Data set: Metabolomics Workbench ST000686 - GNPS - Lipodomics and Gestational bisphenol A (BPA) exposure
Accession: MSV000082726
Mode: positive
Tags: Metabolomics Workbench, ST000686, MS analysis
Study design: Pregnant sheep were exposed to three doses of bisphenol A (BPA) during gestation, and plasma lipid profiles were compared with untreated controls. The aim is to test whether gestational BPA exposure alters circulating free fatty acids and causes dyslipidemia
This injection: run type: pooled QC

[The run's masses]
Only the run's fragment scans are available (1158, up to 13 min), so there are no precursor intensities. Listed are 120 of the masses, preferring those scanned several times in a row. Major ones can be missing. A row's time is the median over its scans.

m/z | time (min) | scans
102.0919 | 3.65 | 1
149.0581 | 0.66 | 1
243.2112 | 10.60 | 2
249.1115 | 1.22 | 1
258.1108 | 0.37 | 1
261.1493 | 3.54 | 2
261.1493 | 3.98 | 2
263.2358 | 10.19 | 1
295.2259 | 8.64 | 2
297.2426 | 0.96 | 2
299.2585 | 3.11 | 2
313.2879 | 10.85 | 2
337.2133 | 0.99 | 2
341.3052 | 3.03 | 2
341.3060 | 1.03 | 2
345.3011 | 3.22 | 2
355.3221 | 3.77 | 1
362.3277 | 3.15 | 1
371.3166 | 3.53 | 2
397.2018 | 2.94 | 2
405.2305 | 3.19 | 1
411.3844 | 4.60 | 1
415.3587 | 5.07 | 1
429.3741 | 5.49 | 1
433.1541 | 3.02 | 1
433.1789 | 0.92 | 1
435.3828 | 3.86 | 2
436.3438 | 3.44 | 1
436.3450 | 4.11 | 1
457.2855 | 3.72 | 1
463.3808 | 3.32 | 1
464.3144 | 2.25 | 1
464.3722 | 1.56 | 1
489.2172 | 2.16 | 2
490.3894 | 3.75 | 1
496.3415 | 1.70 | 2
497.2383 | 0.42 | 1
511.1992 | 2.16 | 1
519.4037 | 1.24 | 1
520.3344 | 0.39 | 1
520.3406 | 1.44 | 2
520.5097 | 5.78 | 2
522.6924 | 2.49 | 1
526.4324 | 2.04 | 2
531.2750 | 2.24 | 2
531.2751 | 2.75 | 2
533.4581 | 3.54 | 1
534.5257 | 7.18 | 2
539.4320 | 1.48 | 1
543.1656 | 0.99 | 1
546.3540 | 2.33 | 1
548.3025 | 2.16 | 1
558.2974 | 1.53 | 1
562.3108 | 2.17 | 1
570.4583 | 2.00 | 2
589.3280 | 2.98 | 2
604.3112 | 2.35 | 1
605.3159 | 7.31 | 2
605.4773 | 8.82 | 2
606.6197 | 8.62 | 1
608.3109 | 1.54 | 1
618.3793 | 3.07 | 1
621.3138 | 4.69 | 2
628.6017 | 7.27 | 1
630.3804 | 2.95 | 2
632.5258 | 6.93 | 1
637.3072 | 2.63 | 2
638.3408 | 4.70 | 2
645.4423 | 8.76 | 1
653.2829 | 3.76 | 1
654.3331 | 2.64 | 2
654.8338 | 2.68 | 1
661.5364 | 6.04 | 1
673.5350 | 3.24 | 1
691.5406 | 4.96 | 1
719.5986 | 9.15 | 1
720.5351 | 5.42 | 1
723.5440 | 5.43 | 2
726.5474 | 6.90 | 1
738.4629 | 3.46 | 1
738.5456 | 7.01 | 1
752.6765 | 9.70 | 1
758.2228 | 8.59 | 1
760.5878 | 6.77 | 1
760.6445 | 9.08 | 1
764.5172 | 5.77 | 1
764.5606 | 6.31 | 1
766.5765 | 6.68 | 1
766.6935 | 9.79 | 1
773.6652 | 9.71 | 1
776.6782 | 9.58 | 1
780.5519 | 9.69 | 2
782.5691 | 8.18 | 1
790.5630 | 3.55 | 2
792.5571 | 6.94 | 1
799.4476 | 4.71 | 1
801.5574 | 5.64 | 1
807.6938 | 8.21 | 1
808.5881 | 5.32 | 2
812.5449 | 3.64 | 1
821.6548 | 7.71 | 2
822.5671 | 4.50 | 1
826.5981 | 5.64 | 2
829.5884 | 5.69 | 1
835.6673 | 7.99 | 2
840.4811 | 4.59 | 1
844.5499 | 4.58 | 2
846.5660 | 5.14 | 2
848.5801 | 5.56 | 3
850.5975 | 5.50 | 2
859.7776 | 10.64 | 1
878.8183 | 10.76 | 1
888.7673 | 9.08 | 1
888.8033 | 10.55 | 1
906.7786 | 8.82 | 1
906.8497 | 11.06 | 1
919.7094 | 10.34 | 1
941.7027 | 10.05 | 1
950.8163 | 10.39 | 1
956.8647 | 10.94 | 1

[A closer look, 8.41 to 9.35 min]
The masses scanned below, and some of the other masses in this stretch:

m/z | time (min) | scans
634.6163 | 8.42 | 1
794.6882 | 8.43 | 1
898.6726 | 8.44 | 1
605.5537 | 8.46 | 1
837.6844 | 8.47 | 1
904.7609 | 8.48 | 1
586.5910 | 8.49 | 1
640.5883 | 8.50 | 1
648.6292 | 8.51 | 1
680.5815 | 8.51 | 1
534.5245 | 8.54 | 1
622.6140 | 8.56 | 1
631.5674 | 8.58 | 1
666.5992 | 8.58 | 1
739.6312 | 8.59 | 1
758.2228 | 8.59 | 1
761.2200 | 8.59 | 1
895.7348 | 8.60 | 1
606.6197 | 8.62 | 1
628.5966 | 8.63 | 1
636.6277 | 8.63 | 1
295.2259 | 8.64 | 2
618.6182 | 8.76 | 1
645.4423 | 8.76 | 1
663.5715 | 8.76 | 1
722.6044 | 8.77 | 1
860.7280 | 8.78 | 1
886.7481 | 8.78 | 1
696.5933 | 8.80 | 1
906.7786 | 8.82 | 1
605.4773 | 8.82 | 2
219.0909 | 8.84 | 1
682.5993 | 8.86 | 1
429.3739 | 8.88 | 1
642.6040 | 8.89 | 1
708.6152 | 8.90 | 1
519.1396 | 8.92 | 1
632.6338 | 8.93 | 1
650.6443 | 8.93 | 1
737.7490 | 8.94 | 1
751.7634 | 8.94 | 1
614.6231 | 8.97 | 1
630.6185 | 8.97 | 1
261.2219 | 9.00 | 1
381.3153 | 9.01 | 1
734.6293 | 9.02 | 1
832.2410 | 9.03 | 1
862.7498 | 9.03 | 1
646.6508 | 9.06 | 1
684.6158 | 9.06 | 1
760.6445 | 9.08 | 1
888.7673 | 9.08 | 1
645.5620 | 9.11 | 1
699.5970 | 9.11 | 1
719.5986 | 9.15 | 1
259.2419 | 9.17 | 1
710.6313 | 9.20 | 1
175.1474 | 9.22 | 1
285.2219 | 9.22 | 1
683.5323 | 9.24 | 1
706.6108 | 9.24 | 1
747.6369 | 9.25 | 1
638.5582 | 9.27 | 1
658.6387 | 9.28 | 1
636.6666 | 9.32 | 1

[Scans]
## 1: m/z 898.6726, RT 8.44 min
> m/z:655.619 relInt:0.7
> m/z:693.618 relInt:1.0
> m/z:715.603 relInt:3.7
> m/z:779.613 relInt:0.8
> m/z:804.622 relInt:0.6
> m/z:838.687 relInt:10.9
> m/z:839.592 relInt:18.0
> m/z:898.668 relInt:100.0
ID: Likely formula C52H94NO7P ([M+Na]+, ion C52H94NNaO7P+). Estimated probability 0.82. Class: Glycerophospholipids.
Assigned peaks: 839.592 C49H85NaO7P+ (loss of C3H9N) | 898.668 C52H94NNaO7P+ precursor

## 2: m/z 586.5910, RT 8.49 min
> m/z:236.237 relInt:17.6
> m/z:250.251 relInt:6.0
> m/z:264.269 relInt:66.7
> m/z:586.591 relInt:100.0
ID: Likely formula C40H79NO3 ([M+H-2H2O]+, ion C40H76NO+). Estimated probability 0.86. Class: Sphingolipids.
Assigned peaks: 236.237 C16H30N+ | 264.269 C18H34N+ | 586.591 C40H76NO+ precursor

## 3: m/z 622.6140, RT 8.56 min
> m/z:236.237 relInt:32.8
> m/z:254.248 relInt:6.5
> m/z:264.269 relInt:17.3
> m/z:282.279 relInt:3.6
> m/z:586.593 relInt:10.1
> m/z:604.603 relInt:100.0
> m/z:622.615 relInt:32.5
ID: Appears at about the same time as scan 2, and the two masses fit one molecule, C40H79NO3, as [M+H-2H2O]+ there and [M+H]+ here. Tentatively the lipid Cer 40:1;O2 (C40H79NO3, [M+H]+). Estimated probability 0.56.
Assigned peaks: 236.237 C16H30N+ | 254.248 C16H32NO+ | 264.269 C18H34N+ | 586.593 C40H76NO+ (loss of 2 H2O) | 604.603 C40H78NO2+ (loss of H2O) | 622.615 C40H80NO3+ precursor

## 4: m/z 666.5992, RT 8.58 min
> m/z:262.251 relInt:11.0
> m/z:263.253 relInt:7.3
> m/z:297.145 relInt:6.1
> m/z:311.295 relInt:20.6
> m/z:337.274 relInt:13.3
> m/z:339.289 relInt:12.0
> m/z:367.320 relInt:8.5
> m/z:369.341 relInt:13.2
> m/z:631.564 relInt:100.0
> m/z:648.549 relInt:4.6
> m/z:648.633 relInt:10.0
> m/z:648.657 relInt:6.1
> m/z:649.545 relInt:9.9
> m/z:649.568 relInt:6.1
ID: Likely formula C41H76O5 ([M+NH4]+, ion C41H80NO5+). Estimated probability 0.87. Class: Glycerolipids. This scan alone may not settle the call.
Assigned peaks: 311.295 C20H39O2+ | 337.274 C21H37O3+ | 339.289 C21H39O3+ | 367.320 C23H43O3+ | 631.564 C41H75O4+ (loss of H2O + NH3)

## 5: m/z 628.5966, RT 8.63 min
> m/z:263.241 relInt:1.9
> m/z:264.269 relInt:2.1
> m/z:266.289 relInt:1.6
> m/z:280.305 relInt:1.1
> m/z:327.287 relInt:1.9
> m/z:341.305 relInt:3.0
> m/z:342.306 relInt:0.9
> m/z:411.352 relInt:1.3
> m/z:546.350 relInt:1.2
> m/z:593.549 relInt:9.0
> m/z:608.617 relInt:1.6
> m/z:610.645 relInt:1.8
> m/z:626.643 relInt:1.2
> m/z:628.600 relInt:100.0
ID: Ion formula C40H79NNaO2+; adduct and structure open. This ion alone may not settle the call.

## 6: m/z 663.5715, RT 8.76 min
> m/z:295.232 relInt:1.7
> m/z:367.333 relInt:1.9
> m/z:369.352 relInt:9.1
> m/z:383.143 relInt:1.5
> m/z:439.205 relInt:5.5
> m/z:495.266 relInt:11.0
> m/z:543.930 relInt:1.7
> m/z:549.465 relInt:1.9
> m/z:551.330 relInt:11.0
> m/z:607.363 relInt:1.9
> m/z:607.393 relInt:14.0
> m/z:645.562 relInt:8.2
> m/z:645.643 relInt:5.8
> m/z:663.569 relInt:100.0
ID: Ion formula C45H75O3+; adduct and structure open. This scan alone may not settle the call.

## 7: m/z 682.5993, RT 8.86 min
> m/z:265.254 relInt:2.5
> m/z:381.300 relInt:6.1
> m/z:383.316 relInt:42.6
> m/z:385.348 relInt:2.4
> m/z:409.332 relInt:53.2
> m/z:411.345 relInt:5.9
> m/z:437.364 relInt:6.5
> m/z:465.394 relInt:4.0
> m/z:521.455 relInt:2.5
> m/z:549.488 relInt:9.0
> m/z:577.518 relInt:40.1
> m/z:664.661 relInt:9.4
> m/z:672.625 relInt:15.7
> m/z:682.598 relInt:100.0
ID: triacylglycerol; TG 38:1; C41H76O6; [M+NH4]+. Only the total of carbons and double bonds is known.
Assigned peaks: 265.254 C18H33O+ | 381.300 C23H41O4+ | 383.316 C23H43O4+ | 409.332 C25H45O4+ | 411.345 C25H47O4+ | 437.364 C27H49O4+ | 465.394 C29H53O4+ | 521.455 C33H61O4+ | 549.488 C35H65O4+ | 577.518 C37H69O4+ | 682.598 C41H80NO6+ precursor

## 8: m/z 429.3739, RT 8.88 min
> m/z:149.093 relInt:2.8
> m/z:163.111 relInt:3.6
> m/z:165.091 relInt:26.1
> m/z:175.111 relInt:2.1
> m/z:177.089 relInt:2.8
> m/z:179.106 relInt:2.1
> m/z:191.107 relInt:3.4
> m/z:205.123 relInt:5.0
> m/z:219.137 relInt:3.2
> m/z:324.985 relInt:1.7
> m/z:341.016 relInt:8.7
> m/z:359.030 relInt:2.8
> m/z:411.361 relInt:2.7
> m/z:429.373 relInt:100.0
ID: Ion formula C29H49O2+; adduct and structure open. Estimated probability 0.99.
Assigned peaks: 163.111 C11H15O+ | 165.091 C10H13O2+ | 175.111 C12H15O+ | 179.106 C11H15O2+ | 191.107 C12H15O2+ | 205.123 C13H17O2+ | 219.137 C14H19O2+ | 411.361 C29H47O+ (loss of H2O) | 429.373 C29H49O2+ precursor

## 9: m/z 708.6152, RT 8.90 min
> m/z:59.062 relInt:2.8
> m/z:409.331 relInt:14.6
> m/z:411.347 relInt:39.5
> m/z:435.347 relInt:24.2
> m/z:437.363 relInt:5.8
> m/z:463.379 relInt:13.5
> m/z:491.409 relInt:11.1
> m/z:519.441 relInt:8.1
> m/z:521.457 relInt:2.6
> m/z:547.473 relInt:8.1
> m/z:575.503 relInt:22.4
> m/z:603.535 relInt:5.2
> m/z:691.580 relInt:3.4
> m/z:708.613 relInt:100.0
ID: triacylglycerol; TG 40:2; C43H78O6; [M+NH4]+. Only the total of carbons and double bonds is known.
Assigned peaks: 409.331 C25H45O4+ | 411.347 C25H47O4+ | 435.347 C27H47O4+ | 437.363 C27H49O4+ | 463.379 C29H51O4+ | 491.409 C31H55O4+ | 519.441 C33H59O4+ | 521.457 C33H61O4+ | 547.473 C35H63O4+ | 575.503 C37H67O4+ | 603.535 C39H71O4+ | 708.613 C43H82NO6+ precursor

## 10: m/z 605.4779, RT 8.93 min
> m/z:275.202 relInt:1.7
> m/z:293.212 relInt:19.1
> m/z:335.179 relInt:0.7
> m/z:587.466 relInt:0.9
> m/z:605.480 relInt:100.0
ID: Tentative composition C37H65O6+. Estimated probability 0.75.
Assigned peaks: 275.202 C18H27O2+ | 293.212 C18H29O3+ | 587.466 C37H63O5+ (loss of H2O) | 605.480 C37H65O6+ precursor

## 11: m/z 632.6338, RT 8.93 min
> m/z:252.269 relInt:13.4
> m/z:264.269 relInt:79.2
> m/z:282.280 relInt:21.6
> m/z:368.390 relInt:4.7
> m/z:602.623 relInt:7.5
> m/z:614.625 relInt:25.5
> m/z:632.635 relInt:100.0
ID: Ion formula C42H82NO2+; adduct and structure open. Estimated probability 1.00. Class: Sphingolipids.
Assigned peaks: 252.269 C17H34N+ | 264.269 C18H34N+ | 282.280 C18H36NO+ | 368.390 C24H50NO+ | 602.623 C41H80NO+ (loss of CH2O) | 614.625 C42H80NO+ (loss of H2O) | 632.635 C42H82NO2+ precursor

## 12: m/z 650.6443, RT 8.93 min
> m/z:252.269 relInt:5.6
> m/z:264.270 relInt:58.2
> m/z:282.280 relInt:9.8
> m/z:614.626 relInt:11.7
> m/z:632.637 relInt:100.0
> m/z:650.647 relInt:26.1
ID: Fragments are those of a ceramide. Mass fits Cer 18:1;O2/24:0, C42H83NO3, as [M+H]+.
Assigned peaks: 252.269 C17H34N+ | 264.270 C18H34N+ | 282.280 C18H36NO+ | 614.626 C42H80NO+ (loss of 2 H2O) | 632.637 C42H82NO2+ (loss of H2O) | 650.647 C42H84NO3+ precursor

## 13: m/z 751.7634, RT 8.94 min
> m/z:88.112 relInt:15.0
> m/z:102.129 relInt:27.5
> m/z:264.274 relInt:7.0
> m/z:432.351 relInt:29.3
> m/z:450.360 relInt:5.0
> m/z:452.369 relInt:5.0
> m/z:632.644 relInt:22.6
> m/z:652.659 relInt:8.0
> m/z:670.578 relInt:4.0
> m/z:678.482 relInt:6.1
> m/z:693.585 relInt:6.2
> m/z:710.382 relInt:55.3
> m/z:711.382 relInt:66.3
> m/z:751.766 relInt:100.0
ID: By mass alone: 102.129 C6H16N+, 88.112 C5H14N+. Formula: undetermined. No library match.

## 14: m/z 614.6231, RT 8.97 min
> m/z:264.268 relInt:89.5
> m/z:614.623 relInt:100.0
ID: Appears at about the same time as scan 12, and the two masses fit one molecule, C42H83NO3, as [M+H]+ there and [M+H-2H2O]+ here. The ion is then C42H80NO+.
Assigned peaks: 264.268 C18H34N+ | 614.623 C42H80NO+ precursor

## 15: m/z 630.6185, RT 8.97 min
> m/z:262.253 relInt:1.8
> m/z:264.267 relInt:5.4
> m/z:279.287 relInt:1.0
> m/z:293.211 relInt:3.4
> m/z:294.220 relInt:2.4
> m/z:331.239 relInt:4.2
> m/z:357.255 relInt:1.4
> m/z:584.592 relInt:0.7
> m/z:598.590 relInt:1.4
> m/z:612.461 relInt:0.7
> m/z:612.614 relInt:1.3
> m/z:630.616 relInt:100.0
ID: Ion formula C40H81NNaO2+; adduct and structure open. This ion alone may not settle the call.

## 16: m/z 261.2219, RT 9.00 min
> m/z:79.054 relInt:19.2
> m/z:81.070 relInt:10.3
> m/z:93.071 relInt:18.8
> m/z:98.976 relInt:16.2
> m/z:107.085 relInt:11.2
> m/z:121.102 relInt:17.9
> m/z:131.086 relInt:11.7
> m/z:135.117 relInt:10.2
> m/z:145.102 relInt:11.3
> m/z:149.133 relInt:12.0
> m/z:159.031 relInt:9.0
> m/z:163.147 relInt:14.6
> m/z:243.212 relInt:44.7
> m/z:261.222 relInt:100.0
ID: Ion formula C18H29O+; adduct and structure open. Estimated probability 1.00.
Assigned peaks: 79.054 C6H7+ | 81.070 C6H9+ | 93.071 C7H9+ | 107.085 C8H11+ | 121.102 C9H13+ | 131.086 C10H11+ | 135.117 C10H15+ | 145.102 C11H13+ | 149.133 C11H17+ | 163.147 C12H19+ (loss of C6H10O) | 243.212 C18H27+ (loss of H2O) | 261.222 C18H29O+ precursor

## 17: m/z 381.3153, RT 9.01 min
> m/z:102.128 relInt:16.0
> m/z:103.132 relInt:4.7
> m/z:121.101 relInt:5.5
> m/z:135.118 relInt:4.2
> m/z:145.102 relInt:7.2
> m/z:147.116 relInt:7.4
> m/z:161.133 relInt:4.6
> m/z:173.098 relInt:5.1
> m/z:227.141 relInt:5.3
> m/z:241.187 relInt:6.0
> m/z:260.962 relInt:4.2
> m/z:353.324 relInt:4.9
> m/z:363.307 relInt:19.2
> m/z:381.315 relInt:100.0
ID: Tentative composition C27H41O+.

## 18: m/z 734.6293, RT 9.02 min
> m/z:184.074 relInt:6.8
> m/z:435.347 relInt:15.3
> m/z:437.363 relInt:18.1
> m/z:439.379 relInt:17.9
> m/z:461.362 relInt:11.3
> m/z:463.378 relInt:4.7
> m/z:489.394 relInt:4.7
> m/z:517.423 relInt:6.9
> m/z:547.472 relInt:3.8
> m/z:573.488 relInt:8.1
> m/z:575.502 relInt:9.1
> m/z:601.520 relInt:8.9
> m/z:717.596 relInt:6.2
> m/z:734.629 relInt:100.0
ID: The ion is best explained as C45H84NO6+.
Assigned peaks: 435.347 C27H47O4+ | 437.363 C27H49O4+ | 439.379 C27H51O4+ | 461.362 C29H49O4+ | 463.378 C29H51O4+ | 489.394 C31H53O4+ | 517.423 C33H57O4+ | 547.472 C35H63O4+ | 573.488 C37H65O4+ | 575.502 C37H67O4+ | 601.520 C39H69O4+ | 734.629 C45H84NO6+ precursor

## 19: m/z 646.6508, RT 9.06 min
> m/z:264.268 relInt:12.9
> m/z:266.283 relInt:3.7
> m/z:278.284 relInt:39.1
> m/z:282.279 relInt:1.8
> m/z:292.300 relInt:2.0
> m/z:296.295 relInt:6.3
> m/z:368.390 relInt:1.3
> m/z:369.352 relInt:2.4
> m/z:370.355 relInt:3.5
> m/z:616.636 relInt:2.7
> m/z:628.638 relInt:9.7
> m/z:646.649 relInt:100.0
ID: ceramide; Cer 43:1;O2; C43H85NO3; [M+H-H2O]+.
Assigned peaks: 264.268 C18H34N+ | 266.283 C18H36N+ | 278.284 C19H36N+ | 282.279 C18H36NO+ | 292.300 C20H38N+ | 296.295 C19H38NO+ | 616.636 C42H82NO+ (loss of CH2O) | 628.638 C43H82NO+ (loss of H2O) | 646.649 C43H84NO2+ precursor

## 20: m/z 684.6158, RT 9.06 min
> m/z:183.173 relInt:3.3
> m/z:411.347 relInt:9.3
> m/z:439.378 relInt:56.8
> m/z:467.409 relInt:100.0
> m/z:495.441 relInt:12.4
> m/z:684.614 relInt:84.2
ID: Level 3: TG 38:0 | C41H78O6 | [M+NH4]+.
Assigned peaks: 411.347 C25H47O4+ | 439.378 C27H51O4+ | 467.409 C29H55O4+ | 495.441 C31H59O4+ | 684.614 C41H82NO6+ precursor

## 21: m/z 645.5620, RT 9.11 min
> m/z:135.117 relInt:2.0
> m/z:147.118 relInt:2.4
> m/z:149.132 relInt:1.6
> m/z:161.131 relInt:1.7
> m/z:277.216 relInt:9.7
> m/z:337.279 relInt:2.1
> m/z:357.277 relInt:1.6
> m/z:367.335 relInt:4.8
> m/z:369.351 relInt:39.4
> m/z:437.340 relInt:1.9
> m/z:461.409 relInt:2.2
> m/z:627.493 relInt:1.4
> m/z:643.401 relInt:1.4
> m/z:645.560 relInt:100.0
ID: Tentatively the lipid CE 18:4 (C45H72O2, [M+H]+). Estimated probability 0.57.
Assigned peaks: 135.117 C10H15+ | 147.118 C11H15+ | 277.216 C18H29O2+ | 357.277 C24H37O2+ | 367.335 C27H43+ | 369.351 C27H45+ | 437.340 C30H45O2+ | 645.560 C45H73O2+ precursor

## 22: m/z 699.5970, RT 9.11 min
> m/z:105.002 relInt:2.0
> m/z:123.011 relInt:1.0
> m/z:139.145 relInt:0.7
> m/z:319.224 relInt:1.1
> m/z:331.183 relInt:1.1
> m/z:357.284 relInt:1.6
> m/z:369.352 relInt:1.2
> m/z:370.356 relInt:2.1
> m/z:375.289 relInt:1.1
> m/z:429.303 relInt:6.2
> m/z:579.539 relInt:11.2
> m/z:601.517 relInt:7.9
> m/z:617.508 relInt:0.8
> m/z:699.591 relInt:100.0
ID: Likely inorganic or metal-containing ion. Estimated probability 0.80.

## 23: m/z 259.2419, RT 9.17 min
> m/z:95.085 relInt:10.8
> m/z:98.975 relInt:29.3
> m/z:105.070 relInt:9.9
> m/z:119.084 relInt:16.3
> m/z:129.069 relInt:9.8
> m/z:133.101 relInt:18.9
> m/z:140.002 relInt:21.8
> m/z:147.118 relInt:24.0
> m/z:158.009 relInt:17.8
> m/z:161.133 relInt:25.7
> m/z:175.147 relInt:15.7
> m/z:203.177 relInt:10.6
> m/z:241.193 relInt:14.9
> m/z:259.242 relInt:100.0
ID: Tentative composition C19H31+. This spectrum alone may not be enough to confirm it.

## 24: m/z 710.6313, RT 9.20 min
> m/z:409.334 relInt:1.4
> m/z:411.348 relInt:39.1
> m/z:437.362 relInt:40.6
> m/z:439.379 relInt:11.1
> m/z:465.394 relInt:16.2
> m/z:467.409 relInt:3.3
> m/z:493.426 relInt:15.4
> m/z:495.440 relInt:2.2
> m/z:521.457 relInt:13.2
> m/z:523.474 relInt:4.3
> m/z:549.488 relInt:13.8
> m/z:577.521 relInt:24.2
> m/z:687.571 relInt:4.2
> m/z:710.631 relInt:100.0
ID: [M+NH4]+ of TG 40:1, C43H80O6 (rule-based lipid annotation).
Assigned peaks: 411.348 C25H47O4+ | 437.362 C27H49O4+ | 439.379 C27H51O4+ | 465.394 C29H53O4+ | 467.409 C29H55O4+ | 493.426 C31H57O4+ | 495.440 C31H59O4+ | 521.457 C33H61O4+ | 523.474 C33H63O4+ | 549.488 C35H65O4+ | 577.521 C37H69O4+ | 710.631 C43H84NO6+ precursor

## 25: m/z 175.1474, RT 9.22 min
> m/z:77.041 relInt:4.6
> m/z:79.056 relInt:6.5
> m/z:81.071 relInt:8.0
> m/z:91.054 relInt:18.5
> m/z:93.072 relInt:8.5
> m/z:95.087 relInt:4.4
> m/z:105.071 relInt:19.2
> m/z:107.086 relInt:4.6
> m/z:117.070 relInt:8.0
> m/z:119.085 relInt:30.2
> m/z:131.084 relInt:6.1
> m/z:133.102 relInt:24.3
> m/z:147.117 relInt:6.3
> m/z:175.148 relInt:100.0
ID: Ion formula C13H19+; adduct and structure open. Estimated probability 1.00.
Assigned peaks: 81.071 C6H9+ (loss of C7H10) | 91.054 C7H7+ (loss of C6H12) | 105.071 C8H9+ (loss of C5H10) | 107.086 C8H11+ (loss of C5H8) | 117.070 C9H9+ (loss of C4H10) | 119.085 C9H11+ (loss of C4H8) | 131.084 C10H11+ (loss of C3H8) | 133.102 C10H13+ (loss of C3H6) | 147.117 C11H15+ (loss of C2H4) | 175.148 C13H19+ precursor

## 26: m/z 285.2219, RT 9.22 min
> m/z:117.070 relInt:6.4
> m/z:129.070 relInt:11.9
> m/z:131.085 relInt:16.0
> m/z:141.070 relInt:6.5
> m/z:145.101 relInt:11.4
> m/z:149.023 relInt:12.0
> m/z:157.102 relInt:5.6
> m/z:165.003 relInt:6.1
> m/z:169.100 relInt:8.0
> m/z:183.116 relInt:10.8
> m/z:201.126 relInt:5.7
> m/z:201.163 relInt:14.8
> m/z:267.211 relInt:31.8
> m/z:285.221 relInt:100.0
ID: Tentatively the lipid FA 20:5 (C20H30O2, [M+H-H2O]+). Estimated probability 0.66.
Assigned peaks: 117.070 C9H9+ | 129.070 C10H9+ | 131.085 C10H11+ | 141.070 C11H9+ | 145.101 C11H13+ | 157.102 C12H13+ | 183.116 C14H15+ | 201.126 C14H17O+ (loss of C6H12) | 201.163 C15H21+ (loss of C5H8O) | 267.211 C20H27+ (loss of H2O) | 285.221 C20H29O+ precursor

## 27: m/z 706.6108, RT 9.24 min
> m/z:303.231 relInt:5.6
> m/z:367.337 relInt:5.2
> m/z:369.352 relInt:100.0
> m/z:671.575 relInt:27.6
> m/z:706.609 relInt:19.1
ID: Lipid CE 20:4;O (C47H76O3, [M+NH4]+); chains and positions are not fixed. Estimated probability 0.99.
Assigned peaks: 303.231 C20H31O2+ | 367.337 C27H43+ | 369.352 C27H45+ | 671.575 C47H75O2+ (loss of H2O + NH3) | 706.609 C47H80NO3+ precursor

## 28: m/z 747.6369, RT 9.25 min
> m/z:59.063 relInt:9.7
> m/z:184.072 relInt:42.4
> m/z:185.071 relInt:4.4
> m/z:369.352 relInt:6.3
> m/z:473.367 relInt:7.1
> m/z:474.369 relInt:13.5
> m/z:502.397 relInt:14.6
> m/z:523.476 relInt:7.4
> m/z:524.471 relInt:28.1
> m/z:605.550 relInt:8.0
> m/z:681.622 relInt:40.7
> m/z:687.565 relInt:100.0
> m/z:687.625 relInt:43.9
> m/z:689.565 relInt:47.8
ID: Tentatively the lipid SM 37:0;O2 (C42H87N2O6P, [M+H]+).

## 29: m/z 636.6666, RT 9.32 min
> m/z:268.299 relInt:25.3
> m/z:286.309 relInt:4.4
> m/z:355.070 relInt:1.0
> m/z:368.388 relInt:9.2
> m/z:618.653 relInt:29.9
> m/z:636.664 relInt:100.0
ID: [M+H]+ of C42H85NO2; a weak lead is N-[(2S,3R)-3-hydroxyoctadecan-2-yl]tetracosanamide, CCCCCCCCCCCCCCCCCCCCCCCC(=O)NC(C)C(O)CCCCCCCCCCCCCCC or something close to it. Estimated probability 0.53.
Assigned peaks: 268.299 C18H38N+ | 286.309 C18H40NO+ | 368.388 C24H50NO+ | 618.653 C42H84NO+ (loss of H2O) | 636.664 C42H86NO2+ precursor

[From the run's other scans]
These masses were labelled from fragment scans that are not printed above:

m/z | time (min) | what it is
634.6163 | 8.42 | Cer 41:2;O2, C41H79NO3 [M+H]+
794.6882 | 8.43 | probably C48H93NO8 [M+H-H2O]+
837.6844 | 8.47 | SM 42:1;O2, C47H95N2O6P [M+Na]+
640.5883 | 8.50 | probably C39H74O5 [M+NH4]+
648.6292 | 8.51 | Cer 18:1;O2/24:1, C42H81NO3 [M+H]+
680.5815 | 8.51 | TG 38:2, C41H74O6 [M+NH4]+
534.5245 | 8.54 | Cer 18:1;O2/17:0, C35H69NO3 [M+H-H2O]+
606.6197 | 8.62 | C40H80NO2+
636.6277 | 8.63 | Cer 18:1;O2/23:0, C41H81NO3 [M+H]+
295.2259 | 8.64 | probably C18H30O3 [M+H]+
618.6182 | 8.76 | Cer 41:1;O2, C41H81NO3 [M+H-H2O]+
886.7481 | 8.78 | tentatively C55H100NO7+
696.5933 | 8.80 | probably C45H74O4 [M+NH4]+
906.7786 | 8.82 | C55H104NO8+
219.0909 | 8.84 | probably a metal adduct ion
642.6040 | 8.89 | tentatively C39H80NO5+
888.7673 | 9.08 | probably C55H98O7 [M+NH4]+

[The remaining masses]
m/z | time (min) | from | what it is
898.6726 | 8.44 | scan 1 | probably C52H94NO7P [M+Na]+
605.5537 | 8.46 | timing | probably [M+H-H2O]+ of the molecule that gives 640.5883 (C39H74O5)
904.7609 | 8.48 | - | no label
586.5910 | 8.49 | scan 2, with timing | probably [M+H-2H2O]+ of the molecule that gives 622.6140 (tentatively Cer 40:1;O2)
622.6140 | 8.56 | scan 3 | tentatively Cer 40:1;O2, C40H79NO3 [M+H]+
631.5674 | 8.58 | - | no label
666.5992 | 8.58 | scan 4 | probably C41H76O5 [M+NH4]+
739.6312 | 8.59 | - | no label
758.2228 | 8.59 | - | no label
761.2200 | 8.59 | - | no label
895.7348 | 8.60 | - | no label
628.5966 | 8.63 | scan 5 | probably C40H79NNaO2+
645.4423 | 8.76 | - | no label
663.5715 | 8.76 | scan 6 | probably C45H75O3+
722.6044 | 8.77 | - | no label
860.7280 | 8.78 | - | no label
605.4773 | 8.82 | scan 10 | tentatively C37H65O6+
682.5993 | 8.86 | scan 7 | TG 38:1, C41H76O6 [M+NH4]+
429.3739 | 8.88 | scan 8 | C29H49O2+
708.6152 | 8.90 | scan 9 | TG 40:2, C43H78O6 [M+NH4]+
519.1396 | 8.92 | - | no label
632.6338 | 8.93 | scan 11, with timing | probably [M+H-H2O]+ of the molecule that gives 650.6443 (Cer 18:1;O2/24:0)
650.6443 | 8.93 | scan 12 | Cer 18:1;O2/24:0, C42H83NO3 [M+H]+
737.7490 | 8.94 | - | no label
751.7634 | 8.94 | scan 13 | no label
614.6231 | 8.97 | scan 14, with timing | probably [M+H-2H2O]+ of the molecule that gives 650.6443 (Cer 18:1;O2/24:0)
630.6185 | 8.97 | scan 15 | probably C40H81NNaO2+
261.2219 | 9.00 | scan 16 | C18H29O+
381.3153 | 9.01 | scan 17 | tentatively C27H41O+
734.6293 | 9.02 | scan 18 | C45H84NO6+
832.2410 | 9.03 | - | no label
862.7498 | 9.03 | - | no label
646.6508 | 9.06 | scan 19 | Cer 43:1;O2, C43H85NO3 [M+H-H2O]+
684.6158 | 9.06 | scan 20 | TG 38:0, C41H78O6 [M+NH4]+
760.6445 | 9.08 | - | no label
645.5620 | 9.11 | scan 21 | tentatively CE 18:4, C45H72O2 [M+H]+
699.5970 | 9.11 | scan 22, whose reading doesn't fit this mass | no label
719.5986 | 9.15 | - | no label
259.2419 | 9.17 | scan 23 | tentatively C19H31+
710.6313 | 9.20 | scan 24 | TG 40:1, C43H80O6 [M+NH4]+
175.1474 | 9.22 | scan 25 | C13H19+
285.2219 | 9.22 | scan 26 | tentatively FA 20:5, C20H30O2 [M+H-H2O]+
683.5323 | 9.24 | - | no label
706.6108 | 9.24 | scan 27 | CE 20:4;O, C47H76O3 [M+NH4]+
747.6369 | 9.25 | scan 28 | tentatively SM 37:0;O2, C42H87N2O6P [M+H]+
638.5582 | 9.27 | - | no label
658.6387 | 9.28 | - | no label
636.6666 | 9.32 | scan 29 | tentatively N-[(2S,3R)-3-hydroxyoctadecan-2-yl]tetracosanamide or an isomer, C42H85NO2 [M+H]+

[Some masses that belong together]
- At 8.50 min, 2 masses probably come from one molecule, C39H74O5: 640.5883 [M+NH4]+ and 605.5537 [M+H-H2O]+.
- At 8.56 min, 2 masses probably come from one molecule, tentatively Cer 40:1;O2 (C40H79NO3): 622.6140 [M+H]+ and 586.5910 [M+H-2H2O]+.
- At 8.93 min, 3 masses probably come from one molecule, Cer 18:1;O2/24:0 (C42H83NO3): 650.6443 [M+H]+, 632.6338 [M+H-H2O]+ and 614.6231 [M+H-2H2O]+.